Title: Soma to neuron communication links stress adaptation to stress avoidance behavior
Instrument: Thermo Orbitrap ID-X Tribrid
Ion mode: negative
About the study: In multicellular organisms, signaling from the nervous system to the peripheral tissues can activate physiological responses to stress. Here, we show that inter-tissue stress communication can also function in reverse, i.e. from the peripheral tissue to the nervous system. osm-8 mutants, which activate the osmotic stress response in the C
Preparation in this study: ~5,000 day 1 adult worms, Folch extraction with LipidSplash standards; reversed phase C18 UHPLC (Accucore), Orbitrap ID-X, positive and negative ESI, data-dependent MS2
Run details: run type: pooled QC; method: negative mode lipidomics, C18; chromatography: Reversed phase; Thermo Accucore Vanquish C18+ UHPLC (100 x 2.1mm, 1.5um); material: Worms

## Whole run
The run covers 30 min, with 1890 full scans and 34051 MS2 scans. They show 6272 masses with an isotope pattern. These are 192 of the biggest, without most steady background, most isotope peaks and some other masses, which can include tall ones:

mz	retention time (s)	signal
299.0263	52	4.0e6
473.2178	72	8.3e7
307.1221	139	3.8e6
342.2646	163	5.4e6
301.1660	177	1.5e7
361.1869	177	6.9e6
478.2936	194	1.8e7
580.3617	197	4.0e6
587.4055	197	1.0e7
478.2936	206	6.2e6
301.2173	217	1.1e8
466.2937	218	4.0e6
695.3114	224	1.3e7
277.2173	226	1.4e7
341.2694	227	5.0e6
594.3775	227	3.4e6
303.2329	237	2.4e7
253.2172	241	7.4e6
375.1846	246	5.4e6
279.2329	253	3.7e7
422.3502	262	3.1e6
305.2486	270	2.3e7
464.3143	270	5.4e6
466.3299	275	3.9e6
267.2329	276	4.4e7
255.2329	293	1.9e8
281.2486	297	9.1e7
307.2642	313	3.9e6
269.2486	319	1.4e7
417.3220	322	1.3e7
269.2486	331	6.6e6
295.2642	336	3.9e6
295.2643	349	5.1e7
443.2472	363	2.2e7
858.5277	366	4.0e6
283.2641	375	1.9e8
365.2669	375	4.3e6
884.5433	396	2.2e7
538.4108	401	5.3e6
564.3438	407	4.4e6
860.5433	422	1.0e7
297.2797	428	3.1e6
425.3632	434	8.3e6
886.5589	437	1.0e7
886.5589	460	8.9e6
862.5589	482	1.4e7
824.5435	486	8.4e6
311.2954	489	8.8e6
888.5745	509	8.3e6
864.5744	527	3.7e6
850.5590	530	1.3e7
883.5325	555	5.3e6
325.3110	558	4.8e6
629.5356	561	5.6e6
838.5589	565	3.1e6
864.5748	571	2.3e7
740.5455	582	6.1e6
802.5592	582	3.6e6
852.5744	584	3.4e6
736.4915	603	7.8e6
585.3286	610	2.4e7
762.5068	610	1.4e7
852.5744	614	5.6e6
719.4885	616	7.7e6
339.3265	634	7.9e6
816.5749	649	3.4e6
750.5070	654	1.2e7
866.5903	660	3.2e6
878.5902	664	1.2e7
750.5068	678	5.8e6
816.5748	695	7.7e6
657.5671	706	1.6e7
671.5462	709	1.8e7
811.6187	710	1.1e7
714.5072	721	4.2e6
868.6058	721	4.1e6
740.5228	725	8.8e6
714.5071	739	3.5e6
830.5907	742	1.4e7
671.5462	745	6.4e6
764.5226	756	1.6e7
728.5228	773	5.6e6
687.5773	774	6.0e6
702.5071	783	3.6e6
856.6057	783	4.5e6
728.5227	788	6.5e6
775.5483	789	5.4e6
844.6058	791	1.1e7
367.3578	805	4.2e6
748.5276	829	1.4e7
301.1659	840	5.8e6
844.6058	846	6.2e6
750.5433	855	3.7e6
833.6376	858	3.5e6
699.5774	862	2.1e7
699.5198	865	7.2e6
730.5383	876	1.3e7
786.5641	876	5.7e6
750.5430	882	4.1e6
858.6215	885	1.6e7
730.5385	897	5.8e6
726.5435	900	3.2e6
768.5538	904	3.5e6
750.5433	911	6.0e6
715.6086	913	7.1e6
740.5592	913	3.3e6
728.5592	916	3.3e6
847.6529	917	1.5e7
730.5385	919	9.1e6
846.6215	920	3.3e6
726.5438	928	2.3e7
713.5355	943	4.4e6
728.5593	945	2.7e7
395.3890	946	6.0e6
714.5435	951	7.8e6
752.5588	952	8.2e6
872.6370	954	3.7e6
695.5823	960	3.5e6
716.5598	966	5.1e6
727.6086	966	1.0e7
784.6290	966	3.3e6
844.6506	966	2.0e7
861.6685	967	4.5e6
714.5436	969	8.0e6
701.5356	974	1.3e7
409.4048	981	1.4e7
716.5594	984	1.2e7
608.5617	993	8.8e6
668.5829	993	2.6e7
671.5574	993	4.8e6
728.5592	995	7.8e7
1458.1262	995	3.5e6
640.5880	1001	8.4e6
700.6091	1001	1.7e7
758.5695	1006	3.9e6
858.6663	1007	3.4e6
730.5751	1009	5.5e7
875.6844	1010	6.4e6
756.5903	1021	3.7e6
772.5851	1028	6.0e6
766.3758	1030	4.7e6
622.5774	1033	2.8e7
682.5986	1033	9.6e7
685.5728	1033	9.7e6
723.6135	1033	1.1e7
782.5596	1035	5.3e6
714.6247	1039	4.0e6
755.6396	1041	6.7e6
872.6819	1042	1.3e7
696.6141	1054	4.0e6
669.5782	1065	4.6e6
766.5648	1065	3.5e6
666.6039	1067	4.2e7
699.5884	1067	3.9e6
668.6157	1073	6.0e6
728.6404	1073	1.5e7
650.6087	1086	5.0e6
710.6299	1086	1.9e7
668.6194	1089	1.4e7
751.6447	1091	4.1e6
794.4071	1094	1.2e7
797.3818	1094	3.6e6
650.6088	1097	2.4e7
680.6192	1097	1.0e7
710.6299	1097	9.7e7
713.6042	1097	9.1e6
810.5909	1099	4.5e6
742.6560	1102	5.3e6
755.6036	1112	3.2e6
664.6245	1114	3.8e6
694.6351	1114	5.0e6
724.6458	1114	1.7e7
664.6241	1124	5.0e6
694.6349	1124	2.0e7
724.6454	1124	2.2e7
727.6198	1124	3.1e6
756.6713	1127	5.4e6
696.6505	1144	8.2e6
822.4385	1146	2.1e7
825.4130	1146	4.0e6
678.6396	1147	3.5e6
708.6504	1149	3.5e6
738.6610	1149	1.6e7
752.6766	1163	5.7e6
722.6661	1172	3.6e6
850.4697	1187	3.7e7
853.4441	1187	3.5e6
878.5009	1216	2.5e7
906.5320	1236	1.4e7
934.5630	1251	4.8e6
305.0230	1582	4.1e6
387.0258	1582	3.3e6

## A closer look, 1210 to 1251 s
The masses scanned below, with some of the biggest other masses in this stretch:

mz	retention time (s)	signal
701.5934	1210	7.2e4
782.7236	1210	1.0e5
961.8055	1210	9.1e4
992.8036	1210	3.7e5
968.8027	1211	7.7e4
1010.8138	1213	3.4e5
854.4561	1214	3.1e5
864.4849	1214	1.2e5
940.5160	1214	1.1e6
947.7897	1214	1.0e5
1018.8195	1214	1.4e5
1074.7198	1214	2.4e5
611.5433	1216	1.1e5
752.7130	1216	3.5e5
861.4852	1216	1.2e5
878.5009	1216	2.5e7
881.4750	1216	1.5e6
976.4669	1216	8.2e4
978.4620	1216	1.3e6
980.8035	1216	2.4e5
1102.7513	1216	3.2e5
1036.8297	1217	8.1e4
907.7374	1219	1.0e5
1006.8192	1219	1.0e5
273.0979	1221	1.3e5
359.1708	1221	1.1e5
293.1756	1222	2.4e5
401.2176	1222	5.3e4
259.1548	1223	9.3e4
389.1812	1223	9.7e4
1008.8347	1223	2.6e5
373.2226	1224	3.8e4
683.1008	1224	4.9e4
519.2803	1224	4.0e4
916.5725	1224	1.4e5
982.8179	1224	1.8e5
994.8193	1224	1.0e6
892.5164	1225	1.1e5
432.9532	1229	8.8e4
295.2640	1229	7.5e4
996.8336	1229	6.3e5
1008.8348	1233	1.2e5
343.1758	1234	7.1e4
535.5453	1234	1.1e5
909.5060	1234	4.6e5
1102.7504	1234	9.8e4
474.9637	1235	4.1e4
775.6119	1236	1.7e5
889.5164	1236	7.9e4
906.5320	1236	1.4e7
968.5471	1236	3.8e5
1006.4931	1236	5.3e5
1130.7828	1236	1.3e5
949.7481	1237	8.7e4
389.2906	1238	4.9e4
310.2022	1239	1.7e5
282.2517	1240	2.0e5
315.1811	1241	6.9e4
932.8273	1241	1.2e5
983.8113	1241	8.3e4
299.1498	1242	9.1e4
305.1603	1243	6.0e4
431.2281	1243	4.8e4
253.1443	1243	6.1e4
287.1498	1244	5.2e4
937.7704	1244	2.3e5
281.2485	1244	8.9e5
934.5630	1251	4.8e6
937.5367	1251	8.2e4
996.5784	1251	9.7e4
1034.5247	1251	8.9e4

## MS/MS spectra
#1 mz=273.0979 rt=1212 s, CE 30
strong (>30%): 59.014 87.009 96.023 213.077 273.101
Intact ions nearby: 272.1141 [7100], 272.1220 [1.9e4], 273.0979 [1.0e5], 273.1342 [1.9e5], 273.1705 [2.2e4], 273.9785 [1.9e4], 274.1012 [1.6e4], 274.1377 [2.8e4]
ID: Tentative composition C12H17O7-. Confidence 0.84. The spectrum may be mixed.
Peak formulas, by exact mass:
- 59.014 C2H3O2-
- 87.009 C3H3O3-
- 213.077 C10H13O5- loss of C2H4O2

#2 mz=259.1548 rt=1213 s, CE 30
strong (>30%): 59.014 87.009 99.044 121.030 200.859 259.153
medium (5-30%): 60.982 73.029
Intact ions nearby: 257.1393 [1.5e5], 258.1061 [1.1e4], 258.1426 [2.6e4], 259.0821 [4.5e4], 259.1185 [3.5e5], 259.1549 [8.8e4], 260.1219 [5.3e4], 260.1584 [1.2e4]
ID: Ion formula C13H23O5-; adduct and structure open. Confidence 1.00.
Peak formulas, by exact mass:
- 59.014 C2H3O2-
- 73.029 C3H5O2-
- 87.009 C3H3O3-
- 99.044 C5H7O2-
- 121.030 C7H5O2-
- 259.153 C13H23O5- precursor

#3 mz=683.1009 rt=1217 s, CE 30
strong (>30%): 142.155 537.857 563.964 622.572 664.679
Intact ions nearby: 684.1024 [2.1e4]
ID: Likely inorganic or metal-containing ion. Confidence 0.65.

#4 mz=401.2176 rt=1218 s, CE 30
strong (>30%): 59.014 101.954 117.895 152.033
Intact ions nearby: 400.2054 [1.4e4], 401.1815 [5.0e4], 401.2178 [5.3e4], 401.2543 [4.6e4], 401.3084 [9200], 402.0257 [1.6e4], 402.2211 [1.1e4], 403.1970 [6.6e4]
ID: Ion formula C20H33O8-; adduct and structure open. Confidence 0.90.
Peak formulas, by exact mass:
- 59.014 C2H3O2-

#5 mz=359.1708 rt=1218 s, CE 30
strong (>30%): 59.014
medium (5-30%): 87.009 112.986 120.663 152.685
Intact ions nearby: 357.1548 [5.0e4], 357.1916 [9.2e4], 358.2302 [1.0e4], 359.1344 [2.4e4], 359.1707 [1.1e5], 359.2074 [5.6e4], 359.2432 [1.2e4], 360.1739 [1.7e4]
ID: Tentative composition C17H27O8-. Confidence 0.76.
Peak formulas, by exact mass:
- 59.014 C2H3O2-
- 87.009 C3H3O3-

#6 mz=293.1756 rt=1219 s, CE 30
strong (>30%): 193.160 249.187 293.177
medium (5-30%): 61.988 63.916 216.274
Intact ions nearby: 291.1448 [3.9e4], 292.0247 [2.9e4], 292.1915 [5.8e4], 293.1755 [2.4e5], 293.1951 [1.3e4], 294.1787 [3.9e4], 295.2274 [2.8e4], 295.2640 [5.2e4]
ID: Ion formula C17H25O4-; adduct and structure open. Confidence 0.99.
Peak formulas, by exact mass:
- 193.160 C13H21O-
- 293.177 C17H25O4- precursor

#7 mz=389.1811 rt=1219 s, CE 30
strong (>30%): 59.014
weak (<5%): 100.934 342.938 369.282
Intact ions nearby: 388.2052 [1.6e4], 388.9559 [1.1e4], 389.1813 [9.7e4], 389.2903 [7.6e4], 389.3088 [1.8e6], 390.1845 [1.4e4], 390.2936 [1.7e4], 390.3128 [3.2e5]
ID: Ion formula C18H29O9-; adduct and structure open. Confidence 0.91.
Peak formulas, by exact mass:
- 59.014 C2H3O2-

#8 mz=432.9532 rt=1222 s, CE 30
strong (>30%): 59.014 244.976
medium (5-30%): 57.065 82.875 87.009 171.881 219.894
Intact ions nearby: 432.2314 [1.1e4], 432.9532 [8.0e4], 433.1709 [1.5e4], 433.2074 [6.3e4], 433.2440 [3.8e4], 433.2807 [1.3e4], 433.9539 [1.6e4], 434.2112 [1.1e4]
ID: Likely inorganic or metal-containing ion. A better scan would help confirm this. Confidence 0.78. The spectrum may be mixed.

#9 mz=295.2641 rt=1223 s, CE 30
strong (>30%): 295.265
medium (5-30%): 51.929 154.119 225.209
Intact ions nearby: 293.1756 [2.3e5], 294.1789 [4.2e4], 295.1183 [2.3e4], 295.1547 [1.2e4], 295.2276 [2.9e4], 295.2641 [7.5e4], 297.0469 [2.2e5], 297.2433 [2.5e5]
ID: Tentative composition C19H35O2-. A better scan would help confirm this. The spectrum may be mixed.

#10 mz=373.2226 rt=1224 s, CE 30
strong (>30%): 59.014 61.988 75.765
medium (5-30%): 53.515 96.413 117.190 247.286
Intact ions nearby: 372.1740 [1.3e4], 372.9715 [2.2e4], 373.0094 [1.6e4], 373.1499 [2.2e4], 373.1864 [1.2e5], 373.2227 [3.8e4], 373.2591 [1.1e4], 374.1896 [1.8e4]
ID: Tentative composition C19H33O7-. This ion alone may not settle the call. Some main peaks are unassigned, so the spectrum may be mixed. The spectrum may be mixed.

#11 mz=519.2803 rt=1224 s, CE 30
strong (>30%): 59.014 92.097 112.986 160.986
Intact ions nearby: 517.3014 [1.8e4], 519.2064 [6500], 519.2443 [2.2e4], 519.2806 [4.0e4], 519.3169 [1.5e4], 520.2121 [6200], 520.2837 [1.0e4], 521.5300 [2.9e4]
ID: Tentative composition C25H43O11-. Some main peaks are unassigned, so the spectrum may be mixed. The spectrum may be mixed.

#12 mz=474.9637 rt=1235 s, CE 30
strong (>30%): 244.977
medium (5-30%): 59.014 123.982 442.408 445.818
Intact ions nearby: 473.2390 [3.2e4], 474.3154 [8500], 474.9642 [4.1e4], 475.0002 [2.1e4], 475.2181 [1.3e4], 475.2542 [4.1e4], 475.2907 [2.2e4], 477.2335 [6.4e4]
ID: Likely inorganic or metal-containing ion. Confidence 0.65. The spectrum may be mixed.

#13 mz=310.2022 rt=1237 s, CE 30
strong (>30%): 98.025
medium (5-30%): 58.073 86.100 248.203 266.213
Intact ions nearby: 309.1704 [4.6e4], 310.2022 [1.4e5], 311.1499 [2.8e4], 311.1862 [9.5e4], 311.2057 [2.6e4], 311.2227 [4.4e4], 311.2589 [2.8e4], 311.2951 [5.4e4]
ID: Ion formula C17H28NO4-; adduct and structure open. Confidence 0.95.
Peak formulas, by exact mass:
- 98.025 C4H4NO2-
- 266.213 C16H28NO2- loss of CO2

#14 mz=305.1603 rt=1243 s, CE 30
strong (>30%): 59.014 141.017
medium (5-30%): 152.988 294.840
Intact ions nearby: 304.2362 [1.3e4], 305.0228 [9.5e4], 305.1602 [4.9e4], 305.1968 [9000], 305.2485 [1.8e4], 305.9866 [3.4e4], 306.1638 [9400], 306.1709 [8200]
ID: Tentative composition C14H25O7-. A better scan would help confirm this. Some main peaks are unassigned, so the spectrum may be mixed. The spectrum may be mixed.

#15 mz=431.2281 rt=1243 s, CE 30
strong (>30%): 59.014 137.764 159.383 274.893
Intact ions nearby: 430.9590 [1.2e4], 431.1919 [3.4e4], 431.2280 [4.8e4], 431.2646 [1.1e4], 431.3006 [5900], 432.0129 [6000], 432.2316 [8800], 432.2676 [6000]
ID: Tentative composition C21H35O9-. A better scan would help confirm this. Some main peaks are unassigned, so the spectrum may be mixed. The spectrum may be mixed.

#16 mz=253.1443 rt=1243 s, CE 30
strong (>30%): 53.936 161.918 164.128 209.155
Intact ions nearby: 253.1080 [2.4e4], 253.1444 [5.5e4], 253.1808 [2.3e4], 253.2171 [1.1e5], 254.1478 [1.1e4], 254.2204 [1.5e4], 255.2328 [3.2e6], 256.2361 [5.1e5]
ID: C14H21O4-; most likely C14H22O4 as [M-H]-. No structure assigned. The spectrum may be mixed.

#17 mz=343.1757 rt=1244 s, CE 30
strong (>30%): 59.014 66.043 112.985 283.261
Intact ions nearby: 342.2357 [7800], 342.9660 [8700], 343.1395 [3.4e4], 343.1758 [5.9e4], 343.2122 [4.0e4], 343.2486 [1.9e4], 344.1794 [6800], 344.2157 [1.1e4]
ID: Tentative composition C17H27O7-. Some main peaks are unassigned, so the spectrum may be mixed. The spectrum may be mixed.

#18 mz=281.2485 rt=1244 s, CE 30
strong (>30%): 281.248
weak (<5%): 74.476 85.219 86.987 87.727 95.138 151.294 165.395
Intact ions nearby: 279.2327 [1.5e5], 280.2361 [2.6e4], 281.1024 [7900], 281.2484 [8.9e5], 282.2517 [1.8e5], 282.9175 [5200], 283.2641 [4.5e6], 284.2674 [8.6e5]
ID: Tentative composition C18H33O2-. A better scan would help confirm this.

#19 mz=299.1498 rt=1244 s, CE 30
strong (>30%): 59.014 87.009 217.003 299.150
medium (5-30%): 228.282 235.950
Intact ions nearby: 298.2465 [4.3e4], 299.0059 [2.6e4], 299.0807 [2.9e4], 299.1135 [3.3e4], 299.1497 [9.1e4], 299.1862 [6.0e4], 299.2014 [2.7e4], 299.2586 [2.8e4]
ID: Tentative composition C15H23O6-. A better scan would help confirm this. The spectrum may be mixed.

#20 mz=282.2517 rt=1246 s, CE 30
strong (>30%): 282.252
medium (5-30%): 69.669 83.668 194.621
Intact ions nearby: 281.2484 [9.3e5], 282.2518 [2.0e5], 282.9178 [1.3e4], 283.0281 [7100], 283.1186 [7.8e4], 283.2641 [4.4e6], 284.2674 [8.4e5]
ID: Tentative composition C18H33O2-. The selected precursor is its M+1 isotope peak.

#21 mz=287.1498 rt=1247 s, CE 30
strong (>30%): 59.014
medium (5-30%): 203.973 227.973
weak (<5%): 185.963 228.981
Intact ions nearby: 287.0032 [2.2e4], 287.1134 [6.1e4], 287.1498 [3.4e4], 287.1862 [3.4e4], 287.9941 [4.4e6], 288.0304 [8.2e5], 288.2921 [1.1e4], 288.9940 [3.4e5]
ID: Tentative composition C14H23O6-. Confidence 0.57. The spectrum may be mixed.
Peak formulas, by exact mass:
- 59.014 C2H3O2-

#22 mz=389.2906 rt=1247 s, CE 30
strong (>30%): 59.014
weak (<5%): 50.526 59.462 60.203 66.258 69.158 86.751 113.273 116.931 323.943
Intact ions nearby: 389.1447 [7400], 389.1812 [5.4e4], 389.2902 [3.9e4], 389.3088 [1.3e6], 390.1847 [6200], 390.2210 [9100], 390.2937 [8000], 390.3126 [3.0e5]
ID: Ion formula C21H41O6-; adduct and structure open. Confidence 0.91. The spectrum may be mixed.
Peak formulas, by exact mass:
- 59.014 C2H3O2-

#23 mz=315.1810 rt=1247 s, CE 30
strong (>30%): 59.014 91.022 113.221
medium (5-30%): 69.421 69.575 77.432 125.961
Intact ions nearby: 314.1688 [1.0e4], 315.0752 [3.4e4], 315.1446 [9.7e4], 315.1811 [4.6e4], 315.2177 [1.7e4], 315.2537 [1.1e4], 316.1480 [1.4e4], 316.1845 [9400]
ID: Tentative composition C16H27O6-. Some main peaks are unassigned, so the spectrum may be mixed. The spectrum may be mixed.

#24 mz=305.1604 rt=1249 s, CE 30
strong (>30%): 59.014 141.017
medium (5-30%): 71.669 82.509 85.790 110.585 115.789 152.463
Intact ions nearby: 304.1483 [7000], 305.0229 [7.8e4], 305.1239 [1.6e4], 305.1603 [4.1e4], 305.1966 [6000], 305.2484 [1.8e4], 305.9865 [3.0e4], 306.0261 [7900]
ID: Tentative composition C14H25O7-. A better scan would help confirm this. Some main peaks are unassigned, so the spectrum may be mixed. The spectrum may be mixed.

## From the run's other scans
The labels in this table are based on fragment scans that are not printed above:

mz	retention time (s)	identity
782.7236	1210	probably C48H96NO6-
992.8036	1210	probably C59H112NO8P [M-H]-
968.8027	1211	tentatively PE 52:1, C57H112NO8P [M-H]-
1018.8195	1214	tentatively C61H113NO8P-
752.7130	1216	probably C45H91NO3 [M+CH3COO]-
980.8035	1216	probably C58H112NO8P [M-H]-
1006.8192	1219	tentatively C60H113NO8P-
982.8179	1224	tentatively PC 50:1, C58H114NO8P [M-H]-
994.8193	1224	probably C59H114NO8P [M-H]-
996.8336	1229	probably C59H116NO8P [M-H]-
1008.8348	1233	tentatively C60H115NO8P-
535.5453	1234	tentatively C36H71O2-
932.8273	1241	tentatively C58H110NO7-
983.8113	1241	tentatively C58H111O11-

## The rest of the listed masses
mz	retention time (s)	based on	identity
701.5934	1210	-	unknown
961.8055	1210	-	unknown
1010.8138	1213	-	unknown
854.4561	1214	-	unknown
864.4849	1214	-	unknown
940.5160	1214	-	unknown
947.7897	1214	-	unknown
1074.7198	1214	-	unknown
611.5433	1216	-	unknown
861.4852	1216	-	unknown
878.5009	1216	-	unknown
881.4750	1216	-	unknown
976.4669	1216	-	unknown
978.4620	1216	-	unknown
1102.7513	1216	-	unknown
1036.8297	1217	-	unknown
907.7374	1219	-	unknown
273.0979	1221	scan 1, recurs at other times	tentatively C12H17O7- (the spectrum may be mixed) (perhaps background, or a peak's tail)
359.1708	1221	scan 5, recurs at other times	tentatively C17H27O8- (perhaps background, or a peak's tail)
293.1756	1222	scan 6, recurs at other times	C17H25O4- (perhaps background, or a peak's tail)
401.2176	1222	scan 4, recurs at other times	C20H33O8- (perhaps background, or a peak's tail)
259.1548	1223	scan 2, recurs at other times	C13H23O5- (perhaps background, or a peak's tail)
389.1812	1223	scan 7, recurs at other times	C18H29O9- (perhaps background, or a peak's tail)
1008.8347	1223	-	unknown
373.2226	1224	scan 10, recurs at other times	tentatively C19H33O7- (the spectrum may be mixed) (perhaps background, or a peak's tail)
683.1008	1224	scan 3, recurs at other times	probably an inorganic or metal-containing ion (perhaps background, or a peak's tail)
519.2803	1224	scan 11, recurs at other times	tentatively C25H43O11- (the spectrum may be mixed) (perhaps background, or a peak's tail)
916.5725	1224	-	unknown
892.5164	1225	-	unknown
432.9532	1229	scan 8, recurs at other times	probably an inorganic or metal-containing ion (perhaps background, or a peak's tail)
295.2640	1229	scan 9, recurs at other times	tentatively C19H35O2- (the spectrum may be mixed) (perhaps background, or a peak's tail)
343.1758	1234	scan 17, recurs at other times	tentatively C17H27O7- (the spectrum may be mixed) (perhaps background, or a peak's tail)
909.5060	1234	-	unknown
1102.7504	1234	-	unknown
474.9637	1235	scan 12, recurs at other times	probably an inorganic or metal-containing ion (perhaps background, or a peak's tail)
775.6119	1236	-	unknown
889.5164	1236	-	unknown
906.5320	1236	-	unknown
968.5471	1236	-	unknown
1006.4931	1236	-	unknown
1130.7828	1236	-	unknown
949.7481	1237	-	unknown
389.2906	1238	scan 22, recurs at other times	C21H41O6- (the spectrum may be mixed) (perhaps background, or a peak's tail)
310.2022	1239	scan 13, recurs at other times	C17H28NO4- (perhaps background, or a peak's tail)
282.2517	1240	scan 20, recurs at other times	perhaps an isotope peak of C18H33O2- (perhaps background, or a peak's tail)
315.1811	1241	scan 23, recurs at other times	tentatively C16H27O6- (the spectrum may be mixed) (perhaps background, or a peak's tail)
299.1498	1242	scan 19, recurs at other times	tentatively C15H23O6- (the spectrum may be mixed) (perhaps background, or a peak's tail)
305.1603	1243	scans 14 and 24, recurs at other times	tentatively C14H25O7- (the spectrum may be mixed) (perhaps background, or a peak's tail)
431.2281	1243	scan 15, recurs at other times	tentatively C21H35O9- (the spectrum may be mixed) (perhaps background, or a peak's tail)
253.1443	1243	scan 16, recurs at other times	probably C14H22O4 [M-H]- (the spectrum may be mixed) (perhaps background, or a peak's tail)
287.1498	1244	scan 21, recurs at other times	tentatively C14H23O6- (the spectrum may be mixed) (perhaps background, or a peak's tail)
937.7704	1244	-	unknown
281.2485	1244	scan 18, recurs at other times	tentatively C18H33O2- (perhaps background, or a peak's tail)
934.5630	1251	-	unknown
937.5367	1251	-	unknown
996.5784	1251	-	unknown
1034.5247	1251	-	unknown